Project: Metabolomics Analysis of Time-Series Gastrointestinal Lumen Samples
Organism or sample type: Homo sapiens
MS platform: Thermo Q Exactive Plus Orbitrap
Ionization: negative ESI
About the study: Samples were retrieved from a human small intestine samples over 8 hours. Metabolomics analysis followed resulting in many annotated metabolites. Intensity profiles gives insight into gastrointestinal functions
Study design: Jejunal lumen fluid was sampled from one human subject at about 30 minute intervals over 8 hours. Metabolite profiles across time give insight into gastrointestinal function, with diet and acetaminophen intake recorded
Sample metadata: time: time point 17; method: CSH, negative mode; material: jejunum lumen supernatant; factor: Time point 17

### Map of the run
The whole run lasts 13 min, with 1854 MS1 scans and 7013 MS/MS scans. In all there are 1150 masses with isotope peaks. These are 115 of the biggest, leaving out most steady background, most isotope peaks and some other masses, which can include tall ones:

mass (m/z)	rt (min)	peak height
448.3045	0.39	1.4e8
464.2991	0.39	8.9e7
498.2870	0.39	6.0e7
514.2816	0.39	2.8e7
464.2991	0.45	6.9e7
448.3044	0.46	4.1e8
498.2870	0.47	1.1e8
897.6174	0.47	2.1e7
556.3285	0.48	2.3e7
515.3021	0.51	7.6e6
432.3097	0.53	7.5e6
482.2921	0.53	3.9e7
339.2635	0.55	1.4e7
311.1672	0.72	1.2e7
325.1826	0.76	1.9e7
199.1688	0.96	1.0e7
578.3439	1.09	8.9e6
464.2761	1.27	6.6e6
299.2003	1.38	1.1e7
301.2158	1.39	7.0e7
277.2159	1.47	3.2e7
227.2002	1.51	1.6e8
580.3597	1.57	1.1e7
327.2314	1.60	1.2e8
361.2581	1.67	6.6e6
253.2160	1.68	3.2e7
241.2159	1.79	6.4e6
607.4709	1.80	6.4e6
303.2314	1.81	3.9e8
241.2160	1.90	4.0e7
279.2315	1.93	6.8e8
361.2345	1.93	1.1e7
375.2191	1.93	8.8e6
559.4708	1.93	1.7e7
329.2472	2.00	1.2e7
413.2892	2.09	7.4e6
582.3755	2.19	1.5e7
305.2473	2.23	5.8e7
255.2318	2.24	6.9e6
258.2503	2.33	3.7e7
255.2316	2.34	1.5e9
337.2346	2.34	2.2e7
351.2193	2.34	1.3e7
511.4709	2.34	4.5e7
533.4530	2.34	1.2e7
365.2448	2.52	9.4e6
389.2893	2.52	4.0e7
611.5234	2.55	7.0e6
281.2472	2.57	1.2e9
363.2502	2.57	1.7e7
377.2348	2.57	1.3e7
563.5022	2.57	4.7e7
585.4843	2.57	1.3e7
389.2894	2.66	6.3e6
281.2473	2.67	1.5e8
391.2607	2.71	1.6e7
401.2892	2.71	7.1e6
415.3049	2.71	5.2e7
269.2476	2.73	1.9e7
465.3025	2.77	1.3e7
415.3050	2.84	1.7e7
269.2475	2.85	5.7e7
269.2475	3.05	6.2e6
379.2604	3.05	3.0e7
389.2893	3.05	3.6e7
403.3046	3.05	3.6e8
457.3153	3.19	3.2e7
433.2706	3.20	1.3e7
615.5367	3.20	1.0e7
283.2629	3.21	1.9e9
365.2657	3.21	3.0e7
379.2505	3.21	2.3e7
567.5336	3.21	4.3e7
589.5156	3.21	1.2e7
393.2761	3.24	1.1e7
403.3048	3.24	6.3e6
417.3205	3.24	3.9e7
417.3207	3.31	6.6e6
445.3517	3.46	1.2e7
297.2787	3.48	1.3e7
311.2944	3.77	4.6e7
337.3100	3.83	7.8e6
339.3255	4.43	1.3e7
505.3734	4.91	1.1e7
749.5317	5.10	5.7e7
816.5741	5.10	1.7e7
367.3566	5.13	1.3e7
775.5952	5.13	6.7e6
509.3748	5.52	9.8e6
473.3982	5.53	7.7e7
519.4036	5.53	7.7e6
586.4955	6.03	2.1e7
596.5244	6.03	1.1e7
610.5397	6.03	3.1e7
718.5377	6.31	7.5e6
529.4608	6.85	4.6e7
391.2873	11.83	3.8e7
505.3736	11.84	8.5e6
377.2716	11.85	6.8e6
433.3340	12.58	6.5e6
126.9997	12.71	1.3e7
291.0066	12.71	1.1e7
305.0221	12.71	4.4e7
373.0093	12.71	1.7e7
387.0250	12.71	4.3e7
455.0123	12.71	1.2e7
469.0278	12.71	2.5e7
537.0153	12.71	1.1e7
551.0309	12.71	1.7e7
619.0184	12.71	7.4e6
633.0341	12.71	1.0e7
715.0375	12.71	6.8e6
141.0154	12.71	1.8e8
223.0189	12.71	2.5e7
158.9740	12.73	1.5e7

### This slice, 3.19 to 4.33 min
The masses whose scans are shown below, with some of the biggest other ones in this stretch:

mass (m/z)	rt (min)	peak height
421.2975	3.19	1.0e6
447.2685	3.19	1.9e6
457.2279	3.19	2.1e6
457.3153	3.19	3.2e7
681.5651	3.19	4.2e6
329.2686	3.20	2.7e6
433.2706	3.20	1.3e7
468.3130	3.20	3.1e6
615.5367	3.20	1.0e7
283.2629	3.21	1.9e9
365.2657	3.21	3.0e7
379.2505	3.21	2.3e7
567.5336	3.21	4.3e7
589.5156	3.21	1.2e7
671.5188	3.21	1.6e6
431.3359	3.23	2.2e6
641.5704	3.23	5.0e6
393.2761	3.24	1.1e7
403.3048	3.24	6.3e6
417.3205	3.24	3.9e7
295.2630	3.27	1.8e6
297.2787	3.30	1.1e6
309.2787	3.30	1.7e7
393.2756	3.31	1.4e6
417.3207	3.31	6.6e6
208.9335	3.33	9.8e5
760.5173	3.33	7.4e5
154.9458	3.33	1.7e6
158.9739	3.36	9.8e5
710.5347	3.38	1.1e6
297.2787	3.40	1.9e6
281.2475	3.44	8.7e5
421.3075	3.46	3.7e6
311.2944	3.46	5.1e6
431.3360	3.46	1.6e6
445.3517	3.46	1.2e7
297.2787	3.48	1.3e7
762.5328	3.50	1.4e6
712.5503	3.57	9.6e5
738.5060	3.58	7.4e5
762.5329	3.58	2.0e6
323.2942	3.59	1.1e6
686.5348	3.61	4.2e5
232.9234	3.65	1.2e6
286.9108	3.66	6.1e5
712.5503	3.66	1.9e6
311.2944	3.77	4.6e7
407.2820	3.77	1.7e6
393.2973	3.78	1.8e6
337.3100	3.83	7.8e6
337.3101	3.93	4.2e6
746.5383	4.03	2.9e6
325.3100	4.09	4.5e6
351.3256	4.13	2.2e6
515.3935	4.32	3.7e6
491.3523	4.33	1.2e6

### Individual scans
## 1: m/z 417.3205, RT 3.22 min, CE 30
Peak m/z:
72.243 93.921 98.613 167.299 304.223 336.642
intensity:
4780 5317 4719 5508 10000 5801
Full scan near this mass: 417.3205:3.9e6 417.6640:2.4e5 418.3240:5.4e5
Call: The ion is C23H45O6-. A better scan would help confirm this. Much of the strong signal is not assigned to this ion.

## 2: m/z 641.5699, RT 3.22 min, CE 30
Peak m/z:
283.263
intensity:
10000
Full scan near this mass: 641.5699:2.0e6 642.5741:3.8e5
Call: Tentative composition C39H77O6-.
Peaks:
283.263: C18H35O2-

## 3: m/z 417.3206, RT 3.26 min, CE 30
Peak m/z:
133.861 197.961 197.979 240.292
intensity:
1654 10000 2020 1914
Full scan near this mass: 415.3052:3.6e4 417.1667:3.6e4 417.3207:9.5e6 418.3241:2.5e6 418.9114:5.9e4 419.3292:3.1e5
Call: The ion is C23H45O6-. A better scan would help confirm this. Much of the strong signal is not assigned to this ion.

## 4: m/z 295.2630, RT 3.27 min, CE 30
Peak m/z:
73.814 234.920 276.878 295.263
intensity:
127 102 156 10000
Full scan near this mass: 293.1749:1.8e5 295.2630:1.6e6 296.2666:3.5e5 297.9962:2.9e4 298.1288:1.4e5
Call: Tentative composition C19H35O2-. Possibly formed in the source.

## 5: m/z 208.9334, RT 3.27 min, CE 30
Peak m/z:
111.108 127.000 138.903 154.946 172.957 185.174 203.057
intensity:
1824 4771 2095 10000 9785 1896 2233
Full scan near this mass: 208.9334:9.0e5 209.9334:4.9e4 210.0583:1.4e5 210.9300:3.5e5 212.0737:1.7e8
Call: Tentative composition C7H4Cl3O-. A better scan would help confirm this.

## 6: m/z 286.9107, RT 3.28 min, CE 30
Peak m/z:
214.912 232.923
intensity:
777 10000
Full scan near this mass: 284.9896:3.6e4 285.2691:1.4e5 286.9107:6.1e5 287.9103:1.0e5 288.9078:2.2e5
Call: Reads as inorganic or metal-containing ion. A better scan would help confirm this. Estimated probability 0.78.

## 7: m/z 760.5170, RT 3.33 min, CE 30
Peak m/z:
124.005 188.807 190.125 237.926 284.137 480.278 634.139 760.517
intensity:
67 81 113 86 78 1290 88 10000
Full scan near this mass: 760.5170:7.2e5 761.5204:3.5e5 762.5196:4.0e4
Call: Tentative composition C44H76NO5P2-. A better scan would help confirm this. Estimated probability 0.70.
Peaks:
760.517: precursor
480.278: C26H44NO3P2-

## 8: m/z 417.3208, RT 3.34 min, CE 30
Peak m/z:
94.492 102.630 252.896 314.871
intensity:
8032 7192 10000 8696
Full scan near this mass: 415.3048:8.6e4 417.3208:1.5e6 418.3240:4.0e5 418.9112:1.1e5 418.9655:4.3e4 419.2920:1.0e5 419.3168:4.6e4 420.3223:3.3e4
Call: The ion is C23H45O6-. A better scan would help confirm this. Much of the strong signal is not assigned to this ion.

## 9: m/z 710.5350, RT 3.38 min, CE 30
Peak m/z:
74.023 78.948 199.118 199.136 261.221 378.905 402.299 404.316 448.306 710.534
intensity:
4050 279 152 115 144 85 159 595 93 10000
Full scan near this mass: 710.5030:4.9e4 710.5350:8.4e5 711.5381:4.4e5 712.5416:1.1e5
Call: Tentative composition C44H72NO6-.

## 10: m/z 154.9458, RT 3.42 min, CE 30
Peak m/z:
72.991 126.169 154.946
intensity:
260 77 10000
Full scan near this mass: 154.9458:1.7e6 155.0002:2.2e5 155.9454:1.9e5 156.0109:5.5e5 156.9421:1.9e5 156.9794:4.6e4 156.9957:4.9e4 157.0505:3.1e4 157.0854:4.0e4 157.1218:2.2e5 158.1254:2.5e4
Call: Reads as inorganic or metal-containing ion. A better scan would help confirm this. Estimated probability 0.77.

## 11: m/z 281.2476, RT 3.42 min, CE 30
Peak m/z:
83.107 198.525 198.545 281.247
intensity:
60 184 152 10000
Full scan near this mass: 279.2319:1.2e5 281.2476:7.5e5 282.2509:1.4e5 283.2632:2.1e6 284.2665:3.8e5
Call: Tentative composition C18H33O2-. A better scan would help confirm this.

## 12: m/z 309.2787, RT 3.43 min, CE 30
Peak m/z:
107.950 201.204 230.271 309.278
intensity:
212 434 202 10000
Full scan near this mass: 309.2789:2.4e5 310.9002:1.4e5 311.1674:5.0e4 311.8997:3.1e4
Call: Tentative composition C20H37O2-.

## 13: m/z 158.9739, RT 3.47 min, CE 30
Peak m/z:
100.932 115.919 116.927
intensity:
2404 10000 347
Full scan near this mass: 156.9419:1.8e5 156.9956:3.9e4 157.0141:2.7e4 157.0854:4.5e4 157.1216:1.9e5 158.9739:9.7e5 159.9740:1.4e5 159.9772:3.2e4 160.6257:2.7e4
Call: Reads as inorganic or metal-containing ion. Estimated probability 0.80.

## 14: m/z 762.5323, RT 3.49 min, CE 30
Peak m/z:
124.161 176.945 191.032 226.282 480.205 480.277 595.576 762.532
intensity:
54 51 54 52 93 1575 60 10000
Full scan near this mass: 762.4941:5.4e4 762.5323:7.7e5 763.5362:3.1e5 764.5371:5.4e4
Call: Tentative composition C44H76NO7S-. Estimated probability 0.59.
Peaks:
762.532: precursor
480.277: C26H42NO5S-
480.205: C24H34NO7S-
Ranked candidates for C44H77NO7S [M-H]-:
CCCCCCCCC=CCCCCCCCC(=O)OC1CCC2(C)C(CCC3C2CC(O)C2(C)C(C(C)CCC(=O)NCCS(=O)(=O)O)CCC32)C1: 0.42
other: 0.58

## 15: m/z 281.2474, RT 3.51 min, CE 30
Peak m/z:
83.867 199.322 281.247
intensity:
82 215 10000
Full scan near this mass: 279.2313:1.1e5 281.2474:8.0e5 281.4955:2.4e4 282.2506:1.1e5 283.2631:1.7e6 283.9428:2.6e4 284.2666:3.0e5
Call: The ion is C18H33O2-. A better scan would help confirm this.

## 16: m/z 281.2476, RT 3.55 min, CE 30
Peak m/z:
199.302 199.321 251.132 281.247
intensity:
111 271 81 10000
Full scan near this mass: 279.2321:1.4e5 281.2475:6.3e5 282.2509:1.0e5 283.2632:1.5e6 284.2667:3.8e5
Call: Tentative composition C18H33O2-. A better scan would help confirm this.

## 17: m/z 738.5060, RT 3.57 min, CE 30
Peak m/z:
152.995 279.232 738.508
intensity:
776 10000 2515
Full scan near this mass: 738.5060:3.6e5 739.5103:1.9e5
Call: Likely formula C41H74NO8P ([M-H]-, ion C41H73NO8P-). Estimated probability 1.00. Likely class: Glycerophospholipids.
Peaks:
738.508: precursor
279.232: C18H31O2-
152.995: C3H6O5P-

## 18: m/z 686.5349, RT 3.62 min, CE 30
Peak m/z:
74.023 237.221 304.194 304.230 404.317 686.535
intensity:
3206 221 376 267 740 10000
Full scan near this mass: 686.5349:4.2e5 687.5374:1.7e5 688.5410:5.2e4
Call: Tentative composition C42H72NO6-.

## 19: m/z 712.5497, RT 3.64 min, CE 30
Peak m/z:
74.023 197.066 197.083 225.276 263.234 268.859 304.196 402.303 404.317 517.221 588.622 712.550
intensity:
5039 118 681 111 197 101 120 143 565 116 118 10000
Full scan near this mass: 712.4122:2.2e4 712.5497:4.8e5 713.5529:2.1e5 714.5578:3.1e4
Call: Tentative composition C44H74NO6-. A better scan would help confirm this.

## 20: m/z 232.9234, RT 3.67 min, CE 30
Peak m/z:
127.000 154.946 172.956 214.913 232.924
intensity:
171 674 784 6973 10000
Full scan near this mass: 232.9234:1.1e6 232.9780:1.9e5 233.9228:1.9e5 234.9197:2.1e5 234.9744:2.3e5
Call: Reads as inorganic or metal-containing ion. Estimated probability 0.80.

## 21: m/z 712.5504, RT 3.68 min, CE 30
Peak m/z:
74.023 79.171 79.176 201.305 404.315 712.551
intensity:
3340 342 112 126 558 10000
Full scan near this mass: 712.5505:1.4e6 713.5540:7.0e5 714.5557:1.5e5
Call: Likely formula C44H75NO6 ([M-H]-, ion C44H74NO6-).

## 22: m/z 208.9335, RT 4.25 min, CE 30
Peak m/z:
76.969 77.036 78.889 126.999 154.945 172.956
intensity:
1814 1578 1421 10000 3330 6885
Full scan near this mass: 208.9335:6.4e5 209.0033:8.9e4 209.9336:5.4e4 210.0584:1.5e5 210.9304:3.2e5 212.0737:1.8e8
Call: Tentative composition C7H4Cl3O-. A better scan would help confirm this. Much of the strong signal is not assigned to this ion.

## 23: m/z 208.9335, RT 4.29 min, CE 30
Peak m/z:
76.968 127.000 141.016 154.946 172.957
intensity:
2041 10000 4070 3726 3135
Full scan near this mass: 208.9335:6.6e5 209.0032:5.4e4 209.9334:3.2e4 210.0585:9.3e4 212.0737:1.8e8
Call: Tentative composition C7H4Cl3O-. A better scan would help confirm this.

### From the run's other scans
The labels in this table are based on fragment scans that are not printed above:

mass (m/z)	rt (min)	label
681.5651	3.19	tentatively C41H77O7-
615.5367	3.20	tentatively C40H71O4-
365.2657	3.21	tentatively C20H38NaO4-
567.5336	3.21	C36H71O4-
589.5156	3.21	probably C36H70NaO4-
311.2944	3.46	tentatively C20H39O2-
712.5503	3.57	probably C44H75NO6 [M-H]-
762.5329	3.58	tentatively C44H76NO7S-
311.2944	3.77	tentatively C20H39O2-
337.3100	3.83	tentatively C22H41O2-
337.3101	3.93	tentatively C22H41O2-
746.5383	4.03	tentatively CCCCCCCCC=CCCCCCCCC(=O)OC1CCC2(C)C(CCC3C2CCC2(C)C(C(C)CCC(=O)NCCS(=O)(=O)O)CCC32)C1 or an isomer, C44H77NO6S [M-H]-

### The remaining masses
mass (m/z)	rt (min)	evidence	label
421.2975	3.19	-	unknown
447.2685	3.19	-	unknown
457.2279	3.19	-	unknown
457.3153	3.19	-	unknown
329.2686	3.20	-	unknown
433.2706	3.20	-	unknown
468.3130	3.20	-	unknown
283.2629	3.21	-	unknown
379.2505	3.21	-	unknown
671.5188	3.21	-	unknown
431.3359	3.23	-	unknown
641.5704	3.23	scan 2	tentatively C39H77O6-
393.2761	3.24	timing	probably [M+Cl]- of the molecule that gives 417.3205 (C21H42O4)
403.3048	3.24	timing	probably [M+HCOO]- of the molecule that gives 417.3205 (C21H42O4)
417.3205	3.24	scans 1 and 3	probably C23H45O6- (the spectrum may be mixed), which with 403.3048 and 393.2761 fits [M+CH3COO]- of C21H42O4
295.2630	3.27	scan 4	tentatively C19H35O2-
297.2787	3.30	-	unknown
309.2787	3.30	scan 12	tentatively C20H37O2-
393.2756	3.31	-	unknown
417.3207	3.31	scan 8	probably C23H45O6- (the spectrum may be mixed)
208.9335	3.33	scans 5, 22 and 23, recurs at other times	tentatively C7H4Cl3O- (perhaps background, or a peak's tail)
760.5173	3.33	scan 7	tentatively C44H76NO5P2-
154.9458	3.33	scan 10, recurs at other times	probably an inorganic or metal-containing ion (perhaps background, or a peak's tail)
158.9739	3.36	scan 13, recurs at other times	probably an inorganic or metal-containing ion (perhaps background, or a peak's tail)
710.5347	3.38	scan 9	tentatively C44H72NO6-
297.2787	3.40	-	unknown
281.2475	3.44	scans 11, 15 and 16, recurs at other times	tentatively C18H33O2- (perhaps background, or a peak's tail)
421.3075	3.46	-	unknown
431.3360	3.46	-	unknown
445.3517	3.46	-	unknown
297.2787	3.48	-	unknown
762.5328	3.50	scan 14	tentatively C44H76NO7S-
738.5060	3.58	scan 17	probably C41H74NO8P [M-H]-
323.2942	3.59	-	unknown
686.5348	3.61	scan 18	tentatively C42H72NO6-
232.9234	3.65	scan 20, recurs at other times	probably an inorganic or metal-containing ion (perhaps background, or a peak's tail)
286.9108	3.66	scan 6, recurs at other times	probably an inorganic or metal-containing ion (perhaps background, or a peak's tail)
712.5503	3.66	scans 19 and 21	probably C44H75NO6 [M-H]-
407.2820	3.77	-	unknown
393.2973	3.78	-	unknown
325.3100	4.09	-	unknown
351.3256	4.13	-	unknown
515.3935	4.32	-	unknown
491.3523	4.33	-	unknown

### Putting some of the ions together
- At 3.24 min, 3 masses probably come from one molecule, C21H42O4: 417.3205 [M+CH3COO]-, 403.3048 [M+HCOO]- and 393.2761 [M+Cl]-.